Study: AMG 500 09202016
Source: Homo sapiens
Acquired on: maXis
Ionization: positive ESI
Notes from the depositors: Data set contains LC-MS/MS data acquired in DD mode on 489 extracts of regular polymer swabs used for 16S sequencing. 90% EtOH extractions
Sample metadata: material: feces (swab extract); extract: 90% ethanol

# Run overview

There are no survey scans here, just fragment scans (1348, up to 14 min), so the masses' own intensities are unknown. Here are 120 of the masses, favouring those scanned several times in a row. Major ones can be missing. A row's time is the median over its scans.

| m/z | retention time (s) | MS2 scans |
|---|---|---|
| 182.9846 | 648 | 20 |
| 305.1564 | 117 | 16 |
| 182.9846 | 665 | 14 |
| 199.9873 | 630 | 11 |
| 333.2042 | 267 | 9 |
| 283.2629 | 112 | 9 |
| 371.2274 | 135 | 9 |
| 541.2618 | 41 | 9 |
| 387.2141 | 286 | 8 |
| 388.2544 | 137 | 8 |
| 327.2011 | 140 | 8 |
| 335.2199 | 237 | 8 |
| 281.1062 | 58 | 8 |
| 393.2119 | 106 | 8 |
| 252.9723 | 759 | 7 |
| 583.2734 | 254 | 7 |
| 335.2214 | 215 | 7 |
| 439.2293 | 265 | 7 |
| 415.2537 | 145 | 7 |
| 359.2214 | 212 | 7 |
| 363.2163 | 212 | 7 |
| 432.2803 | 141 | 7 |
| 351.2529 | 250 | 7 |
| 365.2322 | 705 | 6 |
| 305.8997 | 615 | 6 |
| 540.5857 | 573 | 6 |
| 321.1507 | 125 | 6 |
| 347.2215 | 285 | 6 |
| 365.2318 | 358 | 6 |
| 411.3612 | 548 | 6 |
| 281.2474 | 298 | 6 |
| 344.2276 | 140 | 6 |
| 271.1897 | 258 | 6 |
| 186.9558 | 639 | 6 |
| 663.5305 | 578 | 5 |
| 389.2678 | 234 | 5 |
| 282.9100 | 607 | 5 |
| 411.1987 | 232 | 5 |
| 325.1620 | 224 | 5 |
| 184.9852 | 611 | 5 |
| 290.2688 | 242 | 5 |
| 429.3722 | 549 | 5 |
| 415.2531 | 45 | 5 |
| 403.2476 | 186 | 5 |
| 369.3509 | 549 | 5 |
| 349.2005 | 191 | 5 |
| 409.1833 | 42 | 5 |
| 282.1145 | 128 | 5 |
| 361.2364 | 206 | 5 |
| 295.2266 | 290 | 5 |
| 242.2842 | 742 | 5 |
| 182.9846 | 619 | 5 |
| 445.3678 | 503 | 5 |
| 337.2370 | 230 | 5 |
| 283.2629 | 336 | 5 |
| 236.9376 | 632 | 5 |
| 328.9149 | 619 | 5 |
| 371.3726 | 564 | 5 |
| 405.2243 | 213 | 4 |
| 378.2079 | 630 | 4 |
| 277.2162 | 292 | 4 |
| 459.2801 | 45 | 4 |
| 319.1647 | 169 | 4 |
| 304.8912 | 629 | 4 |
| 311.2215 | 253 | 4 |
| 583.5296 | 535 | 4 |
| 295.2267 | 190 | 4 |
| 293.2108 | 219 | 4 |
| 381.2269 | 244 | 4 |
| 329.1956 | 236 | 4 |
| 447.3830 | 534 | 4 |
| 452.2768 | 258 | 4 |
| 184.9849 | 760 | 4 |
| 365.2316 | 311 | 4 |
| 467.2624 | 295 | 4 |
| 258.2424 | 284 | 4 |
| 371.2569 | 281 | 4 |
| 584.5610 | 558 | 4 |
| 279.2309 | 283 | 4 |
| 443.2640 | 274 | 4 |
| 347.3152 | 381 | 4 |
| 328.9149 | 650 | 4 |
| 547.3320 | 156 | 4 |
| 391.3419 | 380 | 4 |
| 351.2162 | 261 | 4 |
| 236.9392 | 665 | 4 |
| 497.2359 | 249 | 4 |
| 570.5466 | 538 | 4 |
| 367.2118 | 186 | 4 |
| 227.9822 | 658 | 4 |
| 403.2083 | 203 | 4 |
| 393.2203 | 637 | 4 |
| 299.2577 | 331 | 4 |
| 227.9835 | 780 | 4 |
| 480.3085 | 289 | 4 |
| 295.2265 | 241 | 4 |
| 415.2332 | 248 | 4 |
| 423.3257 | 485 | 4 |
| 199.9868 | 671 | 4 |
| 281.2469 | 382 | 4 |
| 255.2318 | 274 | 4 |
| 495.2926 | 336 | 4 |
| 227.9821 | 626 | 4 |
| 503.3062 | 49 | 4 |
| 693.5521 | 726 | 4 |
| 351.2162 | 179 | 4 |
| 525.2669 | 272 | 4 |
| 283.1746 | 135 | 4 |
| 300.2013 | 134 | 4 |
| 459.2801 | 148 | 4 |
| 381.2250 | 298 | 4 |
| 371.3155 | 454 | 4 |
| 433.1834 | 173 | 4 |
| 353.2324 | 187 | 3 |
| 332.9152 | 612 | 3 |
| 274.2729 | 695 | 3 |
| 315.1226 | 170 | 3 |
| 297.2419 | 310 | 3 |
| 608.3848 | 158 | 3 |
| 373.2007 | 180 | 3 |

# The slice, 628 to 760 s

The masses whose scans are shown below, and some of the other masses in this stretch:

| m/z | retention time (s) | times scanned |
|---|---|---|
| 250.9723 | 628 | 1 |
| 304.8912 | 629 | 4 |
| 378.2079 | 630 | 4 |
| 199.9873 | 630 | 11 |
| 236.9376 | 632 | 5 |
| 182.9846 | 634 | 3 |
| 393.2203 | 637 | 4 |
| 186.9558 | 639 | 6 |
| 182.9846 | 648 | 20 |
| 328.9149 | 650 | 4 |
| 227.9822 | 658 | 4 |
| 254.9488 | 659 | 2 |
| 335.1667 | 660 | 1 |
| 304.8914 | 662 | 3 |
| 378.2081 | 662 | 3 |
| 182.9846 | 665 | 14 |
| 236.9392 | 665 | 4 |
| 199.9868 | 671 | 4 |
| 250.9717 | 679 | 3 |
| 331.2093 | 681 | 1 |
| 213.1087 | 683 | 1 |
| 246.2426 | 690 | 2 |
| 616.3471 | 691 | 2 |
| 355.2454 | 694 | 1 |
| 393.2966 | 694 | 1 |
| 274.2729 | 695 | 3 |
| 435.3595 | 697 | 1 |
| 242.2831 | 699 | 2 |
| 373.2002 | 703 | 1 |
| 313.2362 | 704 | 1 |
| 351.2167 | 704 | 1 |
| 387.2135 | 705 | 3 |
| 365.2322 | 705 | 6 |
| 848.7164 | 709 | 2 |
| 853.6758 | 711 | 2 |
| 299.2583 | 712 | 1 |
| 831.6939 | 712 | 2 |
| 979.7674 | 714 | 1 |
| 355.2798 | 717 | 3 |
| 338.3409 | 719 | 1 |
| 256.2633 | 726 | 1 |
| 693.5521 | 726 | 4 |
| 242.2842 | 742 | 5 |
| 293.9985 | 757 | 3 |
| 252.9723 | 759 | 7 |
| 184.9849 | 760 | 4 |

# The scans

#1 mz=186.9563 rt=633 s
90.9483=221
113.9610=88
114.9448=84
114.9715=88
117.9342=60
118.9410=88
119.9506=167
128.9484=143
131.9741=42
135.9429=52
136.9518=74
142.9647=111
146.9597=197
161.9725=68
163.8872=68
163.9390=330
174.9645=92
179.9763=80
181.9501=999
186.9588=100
Reads as inorganic or metal-containing ion.

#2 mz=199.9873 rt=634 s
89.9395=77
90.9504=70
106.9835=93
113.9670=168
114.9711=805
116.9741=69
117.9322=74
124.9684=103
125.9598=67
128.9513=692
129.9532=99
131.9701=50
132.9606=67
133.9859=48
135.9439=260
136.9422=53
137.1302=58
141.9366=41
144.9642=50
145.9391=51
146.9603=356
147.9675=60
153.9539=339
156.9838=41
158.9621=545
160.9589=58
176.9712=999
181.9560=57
Reads as inorganic or metal-containing ion.

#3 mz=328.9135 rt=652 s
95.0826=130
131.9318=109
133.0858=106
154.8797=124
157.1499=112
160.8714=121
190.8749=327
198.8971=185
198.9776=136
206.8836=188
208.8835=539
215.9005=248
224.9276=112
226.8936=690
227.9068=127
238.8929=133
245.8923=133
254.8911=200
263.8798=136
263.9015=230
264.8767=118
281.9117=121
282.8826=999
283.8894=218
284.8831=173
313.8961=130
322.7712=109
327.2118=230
Reads as inorganic or metal-containing ion. A better scan would help confirm this.

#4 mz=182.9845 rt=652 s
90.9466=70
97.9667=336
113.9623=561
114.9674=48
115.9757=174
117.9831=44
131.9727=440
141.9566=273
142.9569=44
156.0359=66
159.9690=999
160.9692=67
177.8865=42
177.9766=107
Reads as inorganic or metal-containing ion.

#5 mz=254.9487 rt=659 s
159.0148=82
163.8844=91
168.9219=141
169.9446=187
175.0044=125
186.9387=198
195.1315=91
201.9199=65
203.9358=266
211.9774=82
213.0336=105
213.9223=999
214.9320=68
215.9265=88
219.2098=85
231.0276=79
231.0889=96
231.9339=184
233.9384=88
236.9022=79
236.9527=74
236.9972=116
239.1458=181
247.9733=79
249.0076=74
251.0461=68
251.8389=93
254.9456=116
Tentative composition C7H6Cl3N2O2+. Much of the strong signal is not assigned to this ion.

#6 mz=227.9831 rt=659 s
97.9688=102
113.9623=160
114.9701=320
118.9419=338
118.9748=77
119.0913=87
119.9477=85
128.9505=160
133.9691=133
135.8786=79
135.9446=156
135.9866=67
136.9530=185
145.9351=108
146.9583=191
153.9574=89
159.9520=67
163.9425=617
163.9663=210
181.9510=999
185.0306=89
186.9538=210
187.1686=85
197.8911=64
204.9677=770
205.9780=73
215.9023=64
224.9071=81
Reads as inorganic or metal-containing ion.

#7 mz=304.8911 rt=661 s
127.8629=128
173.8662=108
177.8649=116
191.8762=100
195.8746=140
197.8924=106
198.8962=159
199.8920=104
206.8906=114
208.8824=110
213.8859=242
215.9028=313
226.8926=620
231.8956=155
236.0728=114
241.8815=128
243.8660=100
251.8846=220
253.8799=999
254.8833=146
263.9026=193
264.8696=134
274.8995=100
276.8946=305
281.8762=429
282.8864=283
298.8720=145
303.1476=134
Reads as inorganic or metal-containing ion. A better scan would help confirm this.

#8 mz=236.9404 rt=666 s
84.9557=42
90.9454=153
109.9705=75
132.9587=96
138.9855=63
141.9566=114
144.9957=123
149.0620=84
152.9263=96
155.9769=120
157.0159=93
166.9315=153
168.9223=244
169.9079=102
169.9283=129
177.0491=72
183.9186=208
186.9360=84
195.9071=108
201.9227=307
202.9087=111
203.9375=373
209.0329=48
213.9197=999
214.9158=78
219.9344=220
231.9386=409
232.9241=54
Reads as inorganic or metal-containing ion. A better scan would help confirm this.

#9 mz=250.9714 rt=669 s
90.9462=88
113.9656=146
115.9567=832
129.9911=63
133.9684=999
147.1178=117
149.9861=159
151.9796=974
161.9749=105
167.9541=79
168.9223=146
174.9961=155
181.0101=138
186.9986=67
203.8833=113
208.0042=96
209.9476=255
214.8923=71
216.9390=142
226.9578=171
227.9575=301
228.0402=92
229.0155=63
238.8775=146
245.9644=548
Reads as inorganic or metal-containing ion.

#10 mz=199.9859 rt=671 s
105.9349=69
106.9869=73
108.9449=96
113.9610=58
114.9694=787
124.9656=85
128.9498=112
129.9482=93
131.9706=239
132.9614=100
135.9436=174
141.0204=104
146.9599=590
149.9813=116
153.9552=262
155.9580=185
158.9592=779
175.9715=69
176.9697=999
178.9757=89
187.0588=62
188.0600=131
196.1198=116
Reads as inorganic or metal-containing ion.

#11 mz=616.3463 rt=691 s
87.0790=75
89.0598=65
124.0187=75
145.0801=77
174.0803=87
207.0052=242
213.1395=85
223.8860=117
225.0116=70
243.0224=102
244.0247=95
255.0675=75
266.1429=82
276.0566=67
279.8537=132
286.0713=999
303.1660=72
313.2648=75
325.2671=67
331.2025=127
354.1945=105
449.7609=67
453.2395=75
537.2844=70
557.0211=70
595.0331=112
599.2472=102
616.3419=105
Tentative composition C27H55NO12P+. A better scan would help confirm this.

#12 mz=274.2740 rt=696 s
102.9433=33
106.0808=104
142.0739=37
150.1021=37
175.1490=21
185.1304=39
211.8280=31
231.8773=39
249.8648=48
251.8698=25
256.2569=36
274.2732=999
Tentative composition C16H36NO2+.

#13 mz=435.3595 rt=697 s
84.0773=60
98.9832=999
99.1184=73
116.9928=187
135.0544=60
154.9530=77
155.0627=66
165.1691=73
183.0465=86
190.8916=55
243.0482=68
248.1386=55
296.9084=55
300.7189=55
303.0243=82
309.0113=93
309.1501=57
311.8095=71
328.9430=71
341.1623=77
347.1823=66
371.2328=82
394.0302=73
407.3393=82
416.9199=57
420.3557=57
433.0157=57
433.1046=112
Tentative composition C24H52O4P+. Likely class: Organic phosphoric acids and derivatives.
Possible structures for C24H51O4P [M+H]+ (probability):
- Tris(2-ethylhexyl)phosphate, CCCCC(CC)COP(=O)(OCC(CC)CCCC)OCC(CC)CCCC 0.34
- trioctyl phosphate, CCCCCCCCOP(=O)(OCCCCCCCC)OCCCCCCCC 0.04
- something else 0.62

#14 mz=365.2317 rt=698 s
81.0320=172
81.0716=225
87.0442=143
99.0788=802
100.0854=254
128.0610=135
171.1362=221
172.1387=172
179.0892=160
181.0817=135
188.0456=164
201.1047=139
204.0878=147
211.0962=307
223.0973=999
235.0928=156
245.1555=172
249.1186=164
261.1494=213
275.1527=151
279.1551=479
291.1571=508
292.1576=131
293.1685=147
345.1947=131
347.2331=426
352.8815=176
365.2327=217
Assigned product ions: 291.1571 C17H23O4+, 211.0962 C11H15O4+, 99.0788 C6H11O+. C21H33O5+; most likely C21H32O5 as [M+H]+. No structure assigned.

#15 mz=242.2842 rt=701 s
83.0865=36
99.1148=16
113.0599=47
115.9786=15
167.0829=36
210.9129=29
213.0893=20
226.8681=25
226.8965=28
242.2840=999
Ion formula C16H36N+; adduct and structure open.

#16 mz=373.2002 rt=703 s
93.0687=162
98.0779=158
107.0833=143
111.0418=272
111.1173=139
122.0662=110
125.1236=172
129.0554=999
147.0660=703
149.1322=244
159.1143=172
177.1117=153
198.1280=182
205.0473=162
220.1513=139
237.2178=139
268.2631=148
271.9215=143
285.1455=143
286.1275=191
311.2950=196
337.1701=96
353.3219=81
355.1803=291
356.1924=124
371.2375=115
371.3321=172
Small ions: 149.1322 C11H17+, 93.0687 C7H9+.

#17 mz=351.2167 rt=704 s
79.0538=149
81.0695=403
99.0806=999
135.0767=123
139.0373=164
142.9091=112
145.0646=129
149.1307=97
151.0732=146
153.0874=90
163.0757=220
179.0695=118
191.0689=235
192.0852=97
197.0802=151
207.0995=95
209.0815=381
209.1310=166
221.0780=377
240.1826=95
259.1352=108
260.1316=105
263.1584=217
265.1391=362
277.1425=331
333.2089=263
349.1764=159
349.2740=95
C20H31O5+; most likely C20H30O5 as [M+H]+. No structure assigned.
Possible structures for C20H30O5 [M+H]+ (probability):
- CC(C)=CCC1C(=O)C(C(=O)C(C)C)=C(O)C1(O)C(O)C=CC(C)C 0.40
- something else 0.60

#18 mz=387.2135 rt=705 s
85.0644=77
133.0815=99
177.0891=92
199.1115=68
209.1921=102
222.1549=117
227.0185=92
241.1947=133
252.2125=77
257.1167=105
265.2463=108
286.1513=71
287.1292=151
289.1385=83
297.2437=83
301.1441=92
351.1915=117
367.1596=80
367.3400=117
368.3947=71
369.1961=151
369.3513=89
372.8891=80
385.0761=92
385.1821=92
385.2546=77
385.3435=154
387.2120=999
Appears at about the same time as scan 14, and the two masses fit one molecule, C21H32O5, as [M+H]+ there and [M+Na]+ here. So this ion is probably C21H32NaO5+.

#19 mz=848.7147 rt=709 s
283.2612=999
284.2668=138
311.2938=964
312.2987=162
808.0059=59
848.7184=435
Tentatively CCCCCCCCCCCCCCCCCC(=O)OCCOCCOCCOCCOCCOCCOCCOC(=O)CCCCCCCCCCCCCCC or a related isomer (C48H94O10, [M+NH4]+). Likely class: Glycerolipids.
Possible structures for C48H94O10 [M+NH4]+ (probability):
- CCCCCCCCCCCCCCCCCC(=O)OCCOCCOCCOCCOCCOCCOCCOC(=O)CCCCCCCCCCCCCCC 0.43
- something else 0.57

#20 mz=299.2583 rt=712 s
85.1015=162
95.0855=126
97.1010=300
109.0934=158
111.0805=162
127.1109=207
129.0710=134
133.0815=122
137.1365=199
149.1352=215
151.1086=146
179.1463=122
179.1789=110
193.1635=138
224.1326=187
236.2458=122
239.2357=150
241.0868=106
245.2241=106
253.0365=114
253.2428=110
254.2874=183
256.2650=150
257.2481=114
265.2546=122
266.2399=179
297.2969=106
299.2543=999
Tentative composition C18H35O3+.

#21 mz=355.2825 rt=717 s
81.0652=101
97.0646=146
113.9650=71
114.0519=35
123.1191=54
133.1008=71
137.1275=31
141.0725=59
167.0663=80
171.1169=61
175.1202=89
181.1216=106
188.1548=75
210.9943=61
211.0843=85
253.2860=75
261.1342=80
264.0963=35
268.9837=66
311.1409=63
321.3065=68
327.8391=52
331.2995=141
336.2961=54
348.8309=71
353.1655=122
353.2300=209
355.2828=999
Small ions: 133.1008 C10H13+, 97.0646 C6H9O+.

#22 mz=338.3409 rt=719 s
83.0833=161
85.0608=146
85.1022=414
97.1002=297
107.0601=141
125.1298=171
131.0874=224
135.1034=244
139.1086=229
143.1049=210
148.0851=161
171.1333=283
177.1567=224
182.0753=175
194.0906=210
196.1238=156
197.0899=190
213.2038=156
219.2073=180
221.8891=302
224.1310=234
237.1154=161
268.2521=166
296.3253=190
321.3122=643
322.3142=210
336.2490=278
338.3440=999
Losses from the precursor: NH3 to 321.3122. Small ions: 97.1002 C7H13+.

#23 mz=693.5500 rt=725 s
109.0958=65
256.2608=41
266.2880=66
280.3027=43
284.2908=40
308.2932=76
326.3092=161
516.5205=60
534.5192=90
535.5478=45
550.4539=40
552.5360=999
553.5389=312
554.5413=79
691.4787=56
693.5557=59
Probably PE-Cer 35:0;O3, C37H77N2O7P, as [M+H]+.

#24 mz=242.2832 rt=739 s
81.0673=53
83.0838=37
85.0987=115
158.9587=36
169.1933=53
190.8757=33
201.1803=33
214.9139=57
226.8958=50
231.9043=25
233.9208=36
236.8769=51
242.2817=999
Ion formula C16H36N+; adduct and structure open.

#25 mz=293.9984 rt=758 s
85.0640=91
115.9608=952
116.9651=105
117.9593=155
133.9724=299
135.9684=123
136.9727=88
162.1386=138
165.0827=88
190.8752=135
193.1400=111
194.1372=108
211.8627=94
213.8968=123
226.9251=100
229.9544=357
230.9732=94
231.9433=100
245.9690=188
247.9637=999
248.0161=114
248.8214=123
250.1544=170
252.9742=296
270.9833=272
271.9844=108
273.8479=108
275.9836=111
Reads as inorganic or metal-containing ion. A better scan would help confirm this.

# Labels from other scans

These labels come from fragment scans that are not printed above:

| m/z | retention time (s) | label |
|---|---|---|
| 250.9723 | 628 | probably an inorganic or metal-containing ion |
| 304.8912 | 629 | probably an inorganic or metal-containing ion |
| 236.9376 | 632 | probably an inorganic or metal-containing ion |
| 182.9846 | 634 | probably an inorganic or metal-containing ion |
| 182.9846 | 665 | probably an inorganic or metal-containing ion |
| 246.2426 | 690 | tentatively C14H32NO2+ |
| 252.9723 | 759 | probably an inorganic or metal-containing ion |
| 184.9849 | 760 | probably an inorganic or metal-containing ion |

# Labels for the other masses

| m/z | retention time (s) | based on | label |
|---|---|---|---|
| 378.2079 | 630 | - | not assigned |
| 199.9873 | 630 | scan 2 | probably an inorganic or metal-containing ion |
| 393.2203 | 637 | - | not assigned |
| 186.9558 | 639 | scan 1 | probably an inorganic or metal-containing ion |
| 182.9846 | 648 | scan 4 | probably an inorganic or metal-containing ion |
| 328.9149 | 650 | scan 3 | probably an inorganic or metal-containing ion |
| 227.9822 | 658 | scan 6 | probably an inorganic or metal-containing ion |
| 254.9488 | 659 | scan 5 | tentatively C7H6Cl3N2O2+ (the spectrum may be mixed) |
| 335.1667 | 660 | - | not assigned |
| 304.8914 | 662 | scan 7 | probably an inorganic or metal-containing ion |
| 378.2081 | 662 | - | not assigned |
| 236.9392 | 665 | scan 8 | probably an inorganic or metal-containing ion |
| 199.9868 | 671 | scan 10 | probably an inorganic or metal-containing ion |
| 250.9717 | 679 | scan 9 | probably an inorganic or metal-containing ion |
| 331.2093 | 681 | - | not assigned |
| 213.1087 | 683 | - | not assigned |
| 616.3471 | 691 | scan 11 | tentatively C27H55NO12P+ |
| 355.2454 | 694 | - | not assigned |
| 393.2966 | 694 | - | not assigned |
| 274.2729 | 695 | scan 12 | tentatively C16H36NO2+ |
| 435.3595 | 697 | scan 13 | tentatively C24H52O4P+ |
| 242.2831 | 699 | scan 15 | probably C16H36N+ |
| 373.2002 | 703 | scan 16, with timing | probably [M+Na]+ of the molecule that gives 351.2167 (C20H30O5) |
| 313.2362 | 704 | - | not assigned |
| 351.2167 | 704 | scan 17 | probably C20H30O5 [M+H]+ |
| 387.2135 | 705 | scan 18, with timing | probably [M+Na]+ of the molecule that gives 365.2322 (C21H32O5) |
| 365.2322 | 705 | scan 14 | probably C21H32O5 [M+H]+ |
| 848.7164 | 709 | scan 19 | tentatively CCCCCCCCCCCCCCCCCC(=O)OCCOCCOCCOCCOCCOCCOCCOC(=O)CCCCCCCCCCCCCCC or an isomer, C48H94O10 [M+NH4]+, usually a lab contaminant |
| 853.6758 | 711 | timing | probably [M+Na]+ of the molecule that gives 848.7164 (C48H94O10), usually a lab contaminant |
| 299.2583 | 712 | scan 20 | tentatively C18H35O3+ |
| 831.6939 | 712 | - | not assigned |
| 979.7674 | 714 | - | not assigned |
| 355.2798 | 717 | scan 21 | not assigned |
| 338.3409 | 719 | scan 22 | not assigned |
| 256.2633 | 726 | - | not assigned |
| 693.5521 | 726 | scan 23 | likely PE-Cer 35:0;O3, C37H77N2O7P [M+H]+ |
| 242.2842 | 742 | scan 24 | probably C16H36N+ |
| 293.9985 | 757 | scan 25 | probably an inorganic or metal-containing ion |

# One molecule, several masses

- At 704 s, 2 masses probably come from one molecule, C20H30O5: 351.2167 [M+H]+ and 373.2002 [M+Na]+.
- At 705 s, 2 masses probably come from one molecule, C21H32O5: 365.2322 [M+H]+ and 387.2135 [M+Na]+.
- At 709 s, 2 masses probably come from one molecule, tentatively CCCCCCCCCCCCCCCCCC(=O)OCCOCCOCCOCCOCCOCCOCCOC(=O)CCCCCCCCCCCCCCC or an isomer (C48H94O10), usually a lab contaminant: 848.7164 [M+NH4]+ and 853.6758 [M+Na]+.